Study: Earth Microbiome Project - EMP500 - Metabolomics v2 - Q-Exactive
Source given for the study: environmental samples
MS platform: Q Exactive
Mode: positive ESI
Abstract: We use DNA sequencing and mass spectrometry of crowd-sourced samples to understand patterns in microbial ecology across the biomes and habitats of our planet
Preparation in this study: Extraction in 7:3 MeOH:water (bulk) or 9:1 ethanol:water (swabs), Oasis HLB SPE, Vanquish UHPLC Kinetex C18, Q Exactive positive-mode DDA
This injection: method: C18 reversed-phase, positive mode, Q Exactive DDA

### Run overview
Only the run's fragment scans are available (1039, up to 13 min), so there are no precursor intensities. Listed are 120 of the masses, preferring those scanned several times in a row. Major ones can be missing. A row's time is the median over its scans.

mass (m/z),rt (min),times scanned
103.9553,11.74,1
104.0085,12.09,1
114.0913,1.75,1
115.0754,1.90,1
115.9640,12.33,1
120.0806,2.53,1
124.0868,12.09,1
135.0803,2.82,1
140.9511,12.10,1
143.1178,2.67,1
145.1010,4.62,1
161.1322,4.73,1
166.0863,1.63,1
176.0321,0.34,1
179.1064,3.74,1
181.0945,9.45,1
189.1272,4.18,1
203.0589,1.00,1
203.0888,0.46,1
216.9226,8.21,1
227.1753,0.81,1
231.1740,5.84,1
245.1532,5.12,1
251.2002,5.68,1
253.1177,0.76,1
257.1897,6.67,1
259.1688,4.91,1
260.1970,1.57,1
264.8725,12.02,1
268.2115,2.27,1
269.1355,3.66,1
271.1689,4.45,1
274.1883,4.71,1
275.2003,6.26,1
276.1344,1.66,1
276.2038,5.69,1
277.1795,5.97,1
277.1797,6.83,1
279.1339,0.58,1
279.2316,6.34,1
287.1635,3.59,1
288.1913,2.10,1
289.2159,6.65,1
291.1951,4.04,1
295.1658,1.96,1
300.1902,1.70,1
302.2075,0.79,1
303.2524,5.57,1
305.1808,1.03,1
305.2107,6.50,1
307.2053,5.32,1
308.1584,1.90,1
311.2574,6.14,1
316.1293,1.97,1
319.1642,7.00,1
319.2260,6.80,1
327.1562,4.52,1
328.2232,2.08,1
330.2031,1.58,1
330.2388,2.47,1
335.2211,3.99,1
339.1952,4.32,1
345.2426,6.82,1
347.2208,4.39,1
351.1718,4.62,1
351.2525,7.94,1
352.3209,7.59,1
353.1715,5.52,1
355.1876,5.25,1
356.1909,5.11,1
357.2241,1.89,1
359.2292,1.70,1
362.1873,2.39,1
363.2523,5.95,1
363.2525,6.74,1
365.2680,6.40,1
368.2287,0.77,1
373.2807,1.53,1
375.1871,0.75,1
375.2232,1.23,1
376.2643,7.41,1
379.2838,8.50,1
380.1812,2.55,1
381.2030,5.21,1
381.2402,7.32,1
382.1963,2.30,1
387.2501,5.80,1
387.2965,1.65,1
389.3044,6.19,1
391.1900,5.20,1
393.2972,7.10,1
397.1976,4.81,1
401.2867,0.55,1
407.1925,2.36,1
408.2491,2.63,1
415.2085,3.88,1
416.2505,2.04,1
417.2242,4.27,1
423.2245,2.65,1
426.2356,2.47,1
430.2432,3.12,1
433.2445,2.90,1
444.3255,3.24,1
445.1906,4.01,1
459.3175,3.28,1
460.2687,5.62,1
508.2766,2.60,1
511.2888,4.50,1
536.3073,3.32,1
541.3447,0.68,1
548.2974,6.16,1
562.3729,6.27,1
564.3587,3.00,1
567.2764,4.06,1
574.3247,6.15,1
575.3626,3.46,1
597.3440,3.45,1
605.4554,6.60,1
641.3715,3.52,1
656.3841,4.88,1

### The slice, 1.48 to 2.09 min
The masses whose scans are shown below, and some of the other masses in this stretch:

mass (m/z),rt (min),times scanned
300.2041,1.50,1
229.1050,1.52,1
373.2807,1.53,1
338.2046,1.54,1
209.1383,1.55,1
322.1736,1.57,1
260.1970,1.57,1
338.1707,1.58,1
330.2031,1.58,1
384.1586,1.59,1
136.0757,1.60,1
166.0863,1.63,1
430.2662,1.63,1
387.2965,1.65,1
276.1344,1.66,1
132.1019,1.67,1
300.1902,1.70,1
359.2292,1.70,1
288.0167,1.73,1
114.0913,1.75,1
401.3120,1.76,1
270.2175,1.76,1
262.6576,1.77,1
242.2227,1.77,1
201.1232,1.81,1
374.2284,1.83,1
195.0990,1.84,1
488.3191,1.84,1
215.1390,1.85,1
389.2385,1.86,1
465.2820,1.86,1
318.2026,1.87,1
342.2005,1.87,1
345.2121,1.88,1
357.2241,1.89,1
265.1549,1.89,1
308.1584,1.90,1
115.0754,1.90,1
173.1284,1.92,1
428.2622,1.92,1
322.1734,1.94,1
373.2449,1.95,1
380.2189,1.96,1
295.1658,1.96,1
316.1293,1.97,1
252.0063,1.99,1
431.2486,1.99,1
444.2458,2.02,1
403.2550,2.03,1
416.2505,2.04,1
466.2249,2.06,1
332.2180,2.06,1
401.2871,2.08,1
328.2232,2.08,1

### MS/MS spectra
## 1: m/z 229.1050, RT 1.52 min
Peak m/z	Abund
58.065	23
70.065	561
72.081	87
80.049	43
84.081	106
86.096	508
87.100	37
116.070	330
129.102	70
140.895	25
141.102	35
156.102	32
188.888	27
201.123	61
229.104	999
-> Tentative composition C14H14NO2+. What was isolated is the M+1 isotope of that ion.

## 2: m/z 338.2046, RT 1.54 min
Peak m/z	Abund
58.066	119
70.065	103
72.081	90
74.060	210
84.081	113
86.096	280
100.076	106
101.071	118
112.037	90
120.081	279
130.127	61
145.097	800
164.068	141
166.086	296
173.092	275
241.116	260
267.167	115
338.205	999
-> Tentative composition C15H29N3NaO4+.
Annotated peaks:
338.205 C15H29N3NaO4+ precursor
267.167 C12H24N2NaO3+ (C3H5NO lost)
241.116 C9H18N2NaO4+ (C6H11N lost)
173.092 C7H13N2O3+ (C8H16NNaO lost)
166.086 C9H12NO2+
164.068 C7H11NNaO2+ (C8H18N2O2 lost)
145.097 C6H13N2O2+ (C9H16NNaO2 lost)
120.081 C8H10N+
112.037 C3H7NNaO2+
101.071 C4H9N2O+
100.076 C5H10NO+
86.096 C5H12N+
84.081 C5H10N+
74.060 C3H8NO+
72.081 C4H10N+
70.065 C4H8N+
58.066 C3H8N+

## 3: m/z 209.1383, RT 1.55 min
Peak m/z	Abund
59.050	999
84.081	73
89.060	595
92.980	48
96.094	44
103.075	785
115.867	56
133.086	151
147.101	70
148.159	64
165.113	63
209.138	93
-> Likely COCCOCCOCCOCCO (C9H20O5, [M+H]+). Likely class: Organooxygen compounds.
Ranked candidates for C9H20O5 [M+H]+:
COCCOCCOCCOCCO 82%
none of these 18%
Annotated peaks:
209.138 C9H21O5+ precursor
147.101 C7H15O3+ (piece *CCOCCOCCOC)
133.086 C6H13O3+ (C3H8O2 lost)
103.075 C5H11O2+ (piece *CCOCCOC)
89.060 C4H9O2+ (C5H12O3 lost)
59.050 C3H7O+ (C6H14O4 lost)

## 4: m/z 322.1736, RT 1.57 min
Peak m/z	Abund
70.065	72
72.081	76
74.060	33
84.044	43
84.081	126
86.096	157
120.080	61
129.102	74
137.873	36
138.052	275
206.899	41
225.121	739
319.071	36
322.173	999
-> Ion C14H25N3NaO4+, likely [M+Na]+ of C14H25N3O4; structure open.
Ranked candidates for C14H25N3O4 [M+Na]+:
Ala-Leu-Pro, CC(C)CC(NC(=O)C(C)N)C(=O)N1CCCC1C(=O)O 7%
Ala-Ile-Pro, CCC(C)C(NC(=O)C(C)N)C(=O)N1CCCC1C(=O)O 5%
none of these 88%
Annotated peaks:
322.173 C14H25N3NaO4+ precursor
225.121 C9H18N2NaO3+ (C5H7NO lost)
138.052 C5H9NNaO2+ (C9H16N2O2 lost)
129.102 C6H13N2O+ (C8H12NNaO3 lost)
120.080 C8H10N+
86.096 C5H12N+
84.081 C5H10N+
84.044 C4H6NO+
74.060 C3H8NO+
72.081 C4H10N+
70.065 C4H8N+

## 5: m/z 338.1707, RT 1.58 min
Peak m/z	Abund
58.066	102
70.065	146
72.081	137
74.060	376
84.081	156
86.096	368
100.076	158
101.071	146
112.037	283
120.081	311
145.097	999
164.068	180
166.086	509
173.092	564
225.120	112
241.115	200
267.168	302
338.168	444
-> Tentatively Thr-Ala-Phe, CC(NC(=O)C(N)C(C)O)C(=O)NC(Cc1ccccc1)C(=O)O or a related isomer (C16H23N3O5, [M+H]+).
Ranked candidates for C16H23N3O5 [M+H]+:
Thr-Ala-Phe, CC(NC(=O)C(N)C(C)O)C(=O)NC(Cc1ccccc1)C(=O)O 27%
Ala-Thr-Phe, CC(N)C(=O)NC(C(=O)NC(Cc1ccccc1)C(=O)O)C(C)O 5%
none of these 68%
Annotated peaks:
338.168 C16H24N3O5+ precursor
173.092 C7H13N2O3+ (C9H11NO2 lost)
166.086 C9H12NO2+ (C7H12N2O3 lost)
145.097 C6H13N2O2+ (C10H11NO3 lost)
120.081 C8H10N+
101.071 C4H9N2O+
100.076 C5H10NO+
86.096 C5H12N+
84.081 C5H10N+
74.060 C3H8NO+
72.081 C4H10N+
70.065 C4H8N+
58.066 C3H8N+

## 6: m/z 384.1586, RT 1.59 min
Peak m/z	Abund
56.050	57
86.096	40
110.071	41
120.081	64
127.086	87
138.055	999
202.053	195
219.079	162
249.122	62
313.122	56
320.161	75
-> Tentative composition C17H26N3O5S+.
Annotated peaks:
320.161 C16H22N3O4+ (CH4OS lost)
249.122 C13H17N2O3+ (C4H9NO2S lost)
202.053 C8H12NO3S+ (C9H14N2O2 lost)
138.055 C7H8NO2+
127.086 C6H11N2O+
120.081 C8H10N+
110.071 C5H8N3+
86.096 C5H12N+
56.050 C3H6N+

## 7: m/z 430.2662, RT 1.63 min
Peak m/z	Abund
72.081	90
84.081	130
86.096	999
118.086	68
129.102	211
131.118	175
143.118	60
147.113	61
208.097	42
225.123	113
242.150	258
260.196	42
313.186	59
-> Ion C19H36N5O6+, likely [M+H]+ of C19H35N5O6; structure open. Likely class: Carboxylic acids and derivatives.
Ranked candidates for C19H35N5O6 [M+H]+:
CC(C)CC(N)C(=O)NC(CCC(N)=O)C(=O)NC(C)C(=O)NC(C(=O)O)C(C)C 24%
CCC(C)C(N)C(=O)NC(CCC(N)=O)C(=O)NC(C)C(=O)NC(C(=O)O)C(C)C (in silico) 15%
none of these 61%
Annotated peaks:
313.186 C14H25N4O4+ (C5H11NO2 lost)
260.196 C12H26N3O3+ (C7H10N2O3 lost)
242.150 C11H20N3O3+ (C8H16N2O3 lost)
225.123 C11H17N2O3+
208.097 C11H14NO3+
147.113 C6H15N2O2+
143.118 C7H15N2O+
131.118 C6H15N2O+
129.102 C6H13N2O+
118.086 C5H12NO2+
86.096 C5H12N+
84.081 C5H10N+
72.081 C4H10N+

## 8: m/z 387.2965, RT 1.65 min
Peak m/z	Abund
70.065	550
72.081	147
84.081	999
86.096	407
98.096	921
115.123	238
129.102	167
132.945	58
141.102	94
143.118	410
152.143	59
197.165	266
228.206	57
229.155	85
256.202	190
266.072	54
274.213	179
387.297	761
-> Ion C19H39N4O4+, likely [M+H]+ of C19H38N4O4; structure open.
Annotated peaks:
387.297 C19H39N4O4+ precursor
274.213 C13H28N3O3+ (C6H11NO lost)
256.202 C13H26N3O2+ (C6H13NO2 lost)
229.155 C11H21N2O3+ (C8H18N2O lost)
228.206 C12H26N3O+ (C7H13NO3 lost)
197.165 C11H21N2O+ (C8H18N2O3 lost)
152.143 C10H18N+
143.118 C7H15N2O+
141.102 C7H13N2O+
129.102 C6H13N2O+
115.123 C6H15N2+
98.096 C6H12N+
86.096 C5H12N+
84.081 C5H10N+
72.081 C4H10N+
70.065 C4H8N+

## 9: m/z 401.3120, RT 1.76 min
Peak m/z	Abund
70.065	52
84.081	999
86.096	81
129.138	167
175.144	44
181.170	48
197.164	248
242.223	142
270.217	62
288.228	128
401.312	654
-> Ion C20H41N4O4+, likely [M+H]+ of C20H40N4O4; structure open.
Annotated peaks:
401.312 C20H41N4O4+ precursor
288.228 C14H30N3O3+ (C6H11NO lost)
270.217 C14H28N3O2+ (C6H13NO2 lost)
242.223 C13H28N3O+ (C7H13NO3 lost)
197.164 C11H21N2O+
181.170 C11H21N2+
175.144 C8H19N2O2+
129.138 C7H17N2+
86.096 C5H12N+
84.081 C5H10N+
70.065 C4H8N+

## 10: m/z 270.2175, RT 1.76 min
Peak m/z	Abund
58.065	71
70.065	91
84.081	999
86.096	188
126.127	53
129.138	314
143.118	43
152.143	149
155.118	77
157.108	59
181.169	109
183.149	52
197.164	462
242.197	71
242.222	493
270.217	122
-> Tentative composition C14H28N3O2+.
Annotated peaks:
270.217 C14H28N3O2+ precursor
242.222 C13H28N3O+ (CO lost)
197.164 C11H21N2O+ (C3H7NO lost)
183.149 C10H19N2O+ (C4H9NO lost)
181.169 C11H21N2+ (C3H7NO2 lost)
155.118 C8H15N2O+ (C6H13NO lost)
152.143 C10H18N+ (C4H10N2O2 lost)
143.118 C7H15N2O+ (C7H13NO lost)
129.138 C7H17N2+ (C7H11NO2 lost)
126.127 C8H16N+ (C6H12N2O2 lost)
86.096 C5H12N+ (C9H16N2O2 lost)
84.081 C5H10N+ (C9H18N2O2 lost)
70.065 C4H8N+
58.065 C3H8N+

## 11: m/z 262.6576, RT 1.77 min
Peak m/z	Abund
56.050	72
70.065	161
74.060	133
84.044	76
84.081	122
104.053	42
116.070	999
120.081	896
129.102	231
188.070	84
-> Fragments with one fitting formula: 56.050 C3H6N+. No formula scored well. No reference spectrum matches.

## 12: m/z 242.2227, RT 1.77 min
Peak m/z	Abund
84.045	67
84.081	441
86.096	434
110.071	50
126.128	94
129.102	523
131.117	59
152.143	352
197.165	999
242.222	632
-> Precursor loses C2H7N to 197.165. Formula candidates: C13H28N3O+, score 0.75. If right, neutral C13H27N3O, [M+H]+. If C13H28N3O+: peaks explained: 197.165 C11H21N2O+, 152.143 C10H18N+, 131.117 C6H15N2O+, 129.102 C6H13N2O+, 126.128 C8H16N+, 110.071 C5H8N3+, 86.096 C5H12N+, 84.081 C5H10N+, 84.045 C4H6NO+. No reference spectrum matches.

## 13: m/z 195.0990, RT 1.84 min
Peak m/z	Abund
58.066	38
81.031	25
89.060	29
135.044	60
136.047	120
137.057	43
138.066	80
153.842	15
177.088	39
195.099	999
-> Tentative composition C9H16NaO3+. This ion alone may not settle the call.

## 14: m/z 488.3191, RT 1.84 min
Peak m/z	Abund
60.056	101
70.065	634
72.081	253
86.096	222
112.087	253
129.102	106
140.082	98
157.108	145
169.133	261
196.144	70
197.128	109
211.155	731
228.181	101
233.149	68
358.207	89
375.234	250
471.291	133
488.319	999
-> Ion C21H42N7O6+, likely [M+H]+ of C21H41N7O6; structure open.
Annotated peaks:
488.319 C21H42N7O6+ precursor
471.291 C21H39N6O6+ (NH3 lost)
375.234 C15H31N6O5+ (C6H11NO lost)
358.207 C15H28N5O5+ (C6H14N2O lost)
233.149 C10H21N2O4+
211.155 C10H19N4O+
197.128 C10H17N2O2+
196.144 C10H18N3O+
169.133 C9H17N2O+
157.108 C6H13N4O+
140.082 C6H10N3O+
129.102 C6H13N2O+
112.087 C5H10N3+
86.096 C5H12N+
72.081 C4H10N+
70.065 C4H8N+

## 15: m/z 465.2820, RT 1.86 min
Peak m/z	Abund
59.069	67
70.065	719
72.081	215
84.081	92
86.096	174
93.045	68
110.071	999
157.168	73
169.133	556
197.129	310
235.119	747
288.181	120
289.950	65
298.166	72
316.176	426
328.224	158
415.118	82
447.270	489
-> Ion C22H37N6O5+, likely [M+H]+ of C22H36N6O5; structure open. Likely class: Polypeptides.
Annotated peaks:
447.270 C22H35N6O4+ (H2O lost)
328.224 C16H30N3O4+ (C6H7N3O lost)
316.176 C16H22N5O2+ (C6H15NO3 lost)
235.119 C11H15N4O2+
197.129 C10H17N2O2+
169.133 C9H17N2O+
110.071 C5H8N3+
93.045 C5H5N2+
86.096 C5H12N+
84.081 C5H10N+
72.081 C4H10N+
70.065 C4H8N+

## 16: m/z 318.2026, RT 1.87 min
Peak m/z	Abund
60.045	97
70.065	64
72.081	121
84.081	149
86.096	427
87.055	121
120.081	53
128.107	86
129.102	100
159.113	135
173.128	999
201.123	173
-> Ion C14H28N3O5+, likely [M+H]+ of C14H27N3O5; structure open. Likely class: Carboxylic acids and derivatives.
Ranked candidates for C14H27N3O5 [M+H]+:
Ser-Ile-Val, CCC(C)C(NC(=O)C(N)CO)C(=O)NC(C(=O)O)C(C)C 35%
Ser-Leu-Val, CC(C)CC(NC(=O)C(N)CO)C(=O)NC(C(=O)O)C(C)C 11%
none of these 54%
Annotated peaks:
201.123 C9H17N2O3+ (C5H11NO2 lost)
173.128 C8H17N2O2+ (C6H11NO3 lost)
159.113 C7H15N2O2+ (C7H13NO3 lost)
129.102 C6H13N2O+ (C8H15NO4 lost)
128.107 C7H14NO+ (C7H14N2O4 lost)
120.081 C8H10N+
87.055 C3H7N2O+
86.096 C5H12N+
84.081 C5H10N+
72.081 C4H10N+
70.065 C4H8N+
60.045 C2H6NO+

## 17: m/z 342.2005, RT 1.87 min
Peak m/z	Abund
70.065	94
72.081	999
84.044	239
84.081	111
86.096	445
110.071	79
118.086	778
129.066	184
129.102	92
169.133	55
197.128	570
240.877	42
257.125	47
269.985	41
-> Fragments with one fitting formula: 129.102 C6H13N2O+, 129.066 C5H9N2O2+, 118.086 C5H12NO2+, 110.071 C5H8N3+, 86.096 C5H12N+, 84.081 C5H10N+, 84.044 C4H6NO+, 72.081 C4H10N+, 70.065 C4H8N+. Often a marker: 86.096 (leucine or isoleucine immonium), 84.044 (glutamate or glutamine fragment); isomers are possible. No formula scored well. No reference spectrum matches.

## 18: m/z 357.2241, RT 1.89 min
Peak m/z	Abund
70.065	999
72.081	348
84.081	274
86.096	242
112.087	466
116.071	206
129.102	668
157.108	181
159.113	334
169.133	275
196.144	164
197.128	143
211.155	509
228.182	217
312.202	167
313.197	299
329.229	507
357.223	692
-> Tentative composition C15H29N6O4+.
Annotated peaks:
357.223 C15H29N6O4+ precursor
329.229 C14H29N6O3+ (CO lost)
313.197 C13H25N6O3+ (C2H4O lost)
312.202 C14H26N5O3+ (CH3NO lost)
228.182 C10H22N5O+ (C5H7NO3 lost)
211.155 C10H19N4O+ (C5H10N2O3 lost)
197.128 C10H17N2O2+ (C5H12N4O2 lost)
196.144 C10H18N3O+ (C5H11N3O3 lost)
169.133 C9H17N2O+ (C6H12N4O3 lost)
159.113 C7H15N2O2+ (C8H14N4O2 lost)
157.108 C6H13N4O+
129.102 C6H13N2O+
116.071 C5H10NO2+
112.087 C5H10N3+
86.096 C5H12N+
84.081 C5H10N+
72.081 C4H10N+
70.065 C4H8N+

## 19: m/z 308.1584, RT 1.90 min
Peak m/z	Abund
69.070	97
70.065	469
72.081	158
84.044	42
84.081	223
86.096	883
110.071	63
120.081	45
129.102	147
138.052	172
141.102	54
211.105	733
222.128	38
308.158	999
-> Ion C13H23N3NaO4+, likely [M+Na]+ of C13H23N3O4; structure open.
Annotated peaks:
308.158 C13H23N3NaO4+ precursor
211.105 C8H16N2NaO3+ (C5H7NO lost)
141.102 C7H13N2O+ (C6H10NNaO3 lost)
138.052 C5H9NNaO2+ (C8H14N2O2 lost)
129.102 C6H13N2O+ (C7H10NNaO3 lost)
120.081 C8H10N+ (C5H13N2NaO4 lost)
110.071 C5H8N3+ (C8H15NaO4 lost)
86.096 C5H12N+
84.081 C5H10N+
84.044 C4H6NO+
72.081 C4H10N+
70.065 C4H8N+
69.070 C5H9+

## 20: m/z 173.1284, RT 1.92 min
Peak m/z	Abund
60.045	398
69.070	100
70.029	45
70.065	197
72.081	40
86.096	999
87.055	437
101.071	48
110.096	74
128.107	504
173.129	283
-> The ion is C8H17N2O2+. Likely class: Carboxylic acids and derivatives.
Annotated peaks:
173.129 C8H17N2O2+ precursor
128.107 C7H14NO+ (CH3NO lost)
110.096 C7H12N+ (CH5NO2 lost)
101.071 C4H9N2O+ (C4H8O lost)
87.055 C3H7N2O+ (C5H10O lost)
86.096 C5H12N+ (C3H5NO2 lost)
72.081 C4H10N+ (C4H7NO2 lost)
70.065 C4H8N+ (C4H9NO2 lost)
70.029 C3H4NO+ (C5H13NO lost)
69.070 C5H9+ (C3H8N2O2 lost)
60.045 C2H6NO+ (C6H11NO lost)

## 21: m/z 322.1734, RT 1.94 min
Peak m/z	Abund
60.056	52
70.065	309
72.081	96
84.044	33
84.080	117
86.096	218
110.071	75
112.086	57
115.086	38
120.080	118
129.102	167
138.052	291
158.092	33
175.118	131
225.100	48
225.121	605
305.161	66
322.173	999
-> Ion C14H25N3NaO4+, likely [M+Na]+ of C14H25N3O4; structure open. This ion alone may not settle the call.
Annotated peaks:
322.173 C14H25N3NaO4+ precursor
225.121 C9H18N2NaO3+ (C5H7NO lost)
158.092 C6H12N3O2+ (C8H13NaO2 lost)
138.052 C5H9NNaO2+ (C9H16N2O2 lost)
129.102 C6H13N2O+ (C8H12NNaO3 lost)
120.080 C8H10N+
115.086 C5H11N2O+
112.086 C5H10N3+
110.071 C5H8N3+
86.096 C5H12N+
84.080 C5H10N+
84.044 C4H6NO+
72.081 C4H10N+
70.065 C4H8N+

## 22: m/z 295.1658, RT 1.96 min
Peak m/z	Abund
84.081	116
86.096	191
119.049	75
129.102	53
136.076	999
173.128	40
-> [M+H]+ of C15H22N2O4: H-Tyr-Ile-OH, CCC(C)C(NC(=O)C(N)Cc1ccc(O)cc1)C(=O)O, or an isomer much like it. Likely class: Carboxylic acids and derivatives.
Ranked candidates for C15H22N2O4 [M+H]+:
H-Tyr-Ile-OH, CCC(C)C(NC(=O)C(N)Cc1ccc(O)cc1)C(=O)O 16%
H-Tyr-Leu-OH, CC(C)CC(NC(=O)C(N)Cc1ccc(O)cc1)C(=O)O 9%
none of these 75%
Annotated peaks:
173.128 C8H17N2O2+ (C7H6O2 lost)
136.076 C8H10NO+ (C7H13NO3 lost)
129.102 C6H13N2O+ (C9H10O3 lost)
119.049 C8H7O+ (C7H16N2O3 lost)
86.096 C5H12N+
84.081 C5H10N+

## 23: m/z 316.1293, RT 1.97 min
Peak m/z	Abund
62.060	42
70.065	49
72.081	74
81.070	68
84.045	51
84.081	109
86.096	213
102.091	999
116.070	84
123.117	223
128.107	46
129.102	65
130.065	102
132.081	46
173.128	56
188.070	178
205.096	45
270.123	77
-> Tentative composition C16H18N3O4+.
Ranked candidates for C16H17N3O4 [M+H]+:
PyroGlu-Trp, O=C1CCC(C(=O)NC(Cc2c[nH]c3ccccc23)C(=O)O)N1 41%
none of these 59%
Annotated peaks:
270.123 C15H16N3O2+ (CH2O2 lost)
205.096 C11H13N2O2+ (C5H5NO2 lost)
188.070 C11H10NO2+ (C5H8N2O2 lost)
132.081 C9H10N+ (C7H8N2O4 lost)
130.065 C9H8N+ (C7H10N2O4 lost)
129.102 C6H13N2O+ (C10H5NO3 lost)
116.070 C5H10NO2+
102.091 C5H12NO+
86.096 C5H12N+
84.081 C5H10N+
84.045 C4H6NO+
81.070 C6H9+
72.081 C4H10N+
70.065 C4H8N+
62.060 C2H8NO+

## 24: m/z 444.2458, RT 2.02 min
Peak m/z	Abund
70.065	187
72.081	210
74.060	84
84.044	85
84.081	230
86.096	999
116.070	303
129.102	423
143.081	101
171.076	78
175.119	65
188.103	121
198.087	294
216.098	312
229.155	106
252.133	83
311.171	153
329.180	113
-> Fragments with one fitting formula: 171.076 C7H11N2O3+, 143.081 C6H11N2O2+, 129.102 C6H13N2O+, 116.070 C5H10NO2+, 86.096 C5H12N+, 84.081 C5H10N+, 84.044 C4H6NO+, 74.060 C3H8NO+, 72.081 C4H10N+, 70.065 C4H8N+. Often a marker: 86.096 (leucine or isoleucine immonium), 84.081 (lysine or pipecolate immonium), 70.065 (proline immonium); isomers are possible. No formula scored well. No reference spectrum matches.

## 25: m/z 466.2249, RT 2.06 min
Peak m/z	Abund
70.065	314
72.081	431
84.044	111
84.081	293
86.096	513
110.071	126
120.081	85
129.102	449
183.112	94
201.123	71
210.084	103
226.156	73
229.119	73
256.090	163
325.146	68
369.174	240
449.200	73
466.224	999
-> Fragments with one fitting formula: 129.102 C6H13N2O+, 120.081 C8H10N+, 110.071 C5H8N3+, 86.096 C5H12N+, 84.081 C5H10N+, 84.044 C4H6NO+, 72.081 C4H10N+, 70.065 C4H8N+. Often a marker: 120.081 (phenylalanine immonium), 110.071 (histidine immonium), 86.096 (leucine or isoleucine immonium); isomers are possible. No formula scored well. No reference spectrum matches.

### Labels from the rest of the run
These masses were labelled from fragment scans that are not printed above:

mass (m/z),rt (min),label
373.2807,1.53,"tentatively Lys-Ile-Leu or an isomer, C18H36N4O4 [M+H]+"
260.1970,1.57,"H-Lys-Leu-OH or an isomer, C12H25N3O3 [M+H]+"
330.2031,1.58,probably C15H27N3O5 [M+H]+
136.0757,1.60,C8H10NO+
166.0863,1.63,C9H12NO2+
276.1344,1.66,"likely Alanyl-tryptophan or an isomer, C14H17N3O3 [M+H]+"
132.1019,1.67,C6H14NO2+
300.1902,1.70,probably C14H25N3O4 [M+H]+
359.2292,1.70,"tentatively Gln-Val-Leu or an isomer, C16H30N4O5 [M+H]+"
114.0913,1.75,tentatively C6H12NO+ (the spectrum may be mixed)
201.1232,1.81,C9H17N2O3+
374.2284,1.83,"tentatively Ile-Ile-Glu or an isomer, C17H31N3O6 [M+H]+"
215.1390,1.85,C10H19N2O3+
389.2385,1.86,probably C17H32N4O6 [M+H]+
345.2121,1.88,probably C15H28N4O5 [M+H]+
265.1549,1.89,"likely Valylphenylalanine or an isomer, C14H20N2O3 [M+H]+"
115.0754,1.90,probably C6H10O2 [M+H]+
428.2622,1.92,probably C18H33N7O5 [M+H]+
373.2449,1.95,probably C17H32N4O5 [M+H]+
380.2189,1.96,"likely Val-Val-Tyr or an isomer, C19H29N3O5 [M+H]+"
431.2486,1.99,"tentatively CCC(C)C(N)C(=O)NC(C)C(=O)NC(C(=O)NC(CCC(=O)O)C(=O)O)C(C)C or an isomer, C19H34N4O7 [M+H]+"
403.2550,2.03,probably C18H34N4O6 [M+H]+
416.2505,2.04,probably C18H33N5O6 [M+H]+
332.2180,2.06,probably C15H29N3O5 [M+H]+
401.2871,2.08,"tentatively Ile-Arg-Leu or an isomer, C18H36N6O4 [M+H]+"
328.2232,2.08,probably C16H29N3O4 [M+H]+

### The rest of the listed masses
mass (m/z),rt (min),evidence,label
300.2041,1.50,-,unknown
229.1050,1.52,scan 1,perhaps an isotope peak of C14H14NO2+
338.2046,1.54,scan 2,tentatively C15H29N3NaO4+
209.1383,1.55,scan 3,"likely COCCOCCOCCOCCO, C9H20O5 [M+H]+, usually a lab contaminant"
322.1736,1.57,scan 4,probably C14H25N3O4 [M+Na]+
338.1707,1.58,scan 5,"tentatively Thr-Ala-Phe or an isomer, C16H23N3O5 [M+H]+"
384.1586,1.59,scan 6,tentatively C17H26N3O5S+
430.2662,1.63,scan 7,probably C19H35N5O6 [M+H]+
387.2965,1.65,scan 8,probably C19H38N4O4 [M+H]+
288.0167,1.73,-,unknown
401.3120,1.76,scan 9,probably C20H40N4O4 [M+H]+
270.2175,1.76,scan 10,tentatively C14H28N3O2+
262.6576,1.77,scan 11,unknown
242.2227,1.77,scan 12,unknown
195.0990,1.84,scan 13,tentatively C9H16NaO3+
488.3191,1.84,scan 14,probably C21H41N7O6 [M+H]+
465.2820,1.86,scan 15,probably C22H36N6O5 [M+H]+
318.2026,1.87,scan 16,probably C14H27N3O5 [M+H]+
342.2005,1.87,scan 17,unknown
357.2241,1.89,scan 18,tentatively C15H29N6O4+
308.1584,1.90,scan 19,probably C13H23N3O4 [M+Na]+
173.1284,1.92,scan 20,C8H17N2O2+
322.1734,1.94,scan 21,probably C14H25N3O4 [M+Na]+
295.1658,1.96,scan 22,"H-Tyr-Ile-OH or an isomer, C15H22N2O4 [M+H]+"
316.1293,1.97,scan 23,tentatively C16H18N3O4+
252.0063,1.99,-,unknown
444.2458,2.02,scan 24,unknown
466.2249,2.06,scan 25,unknown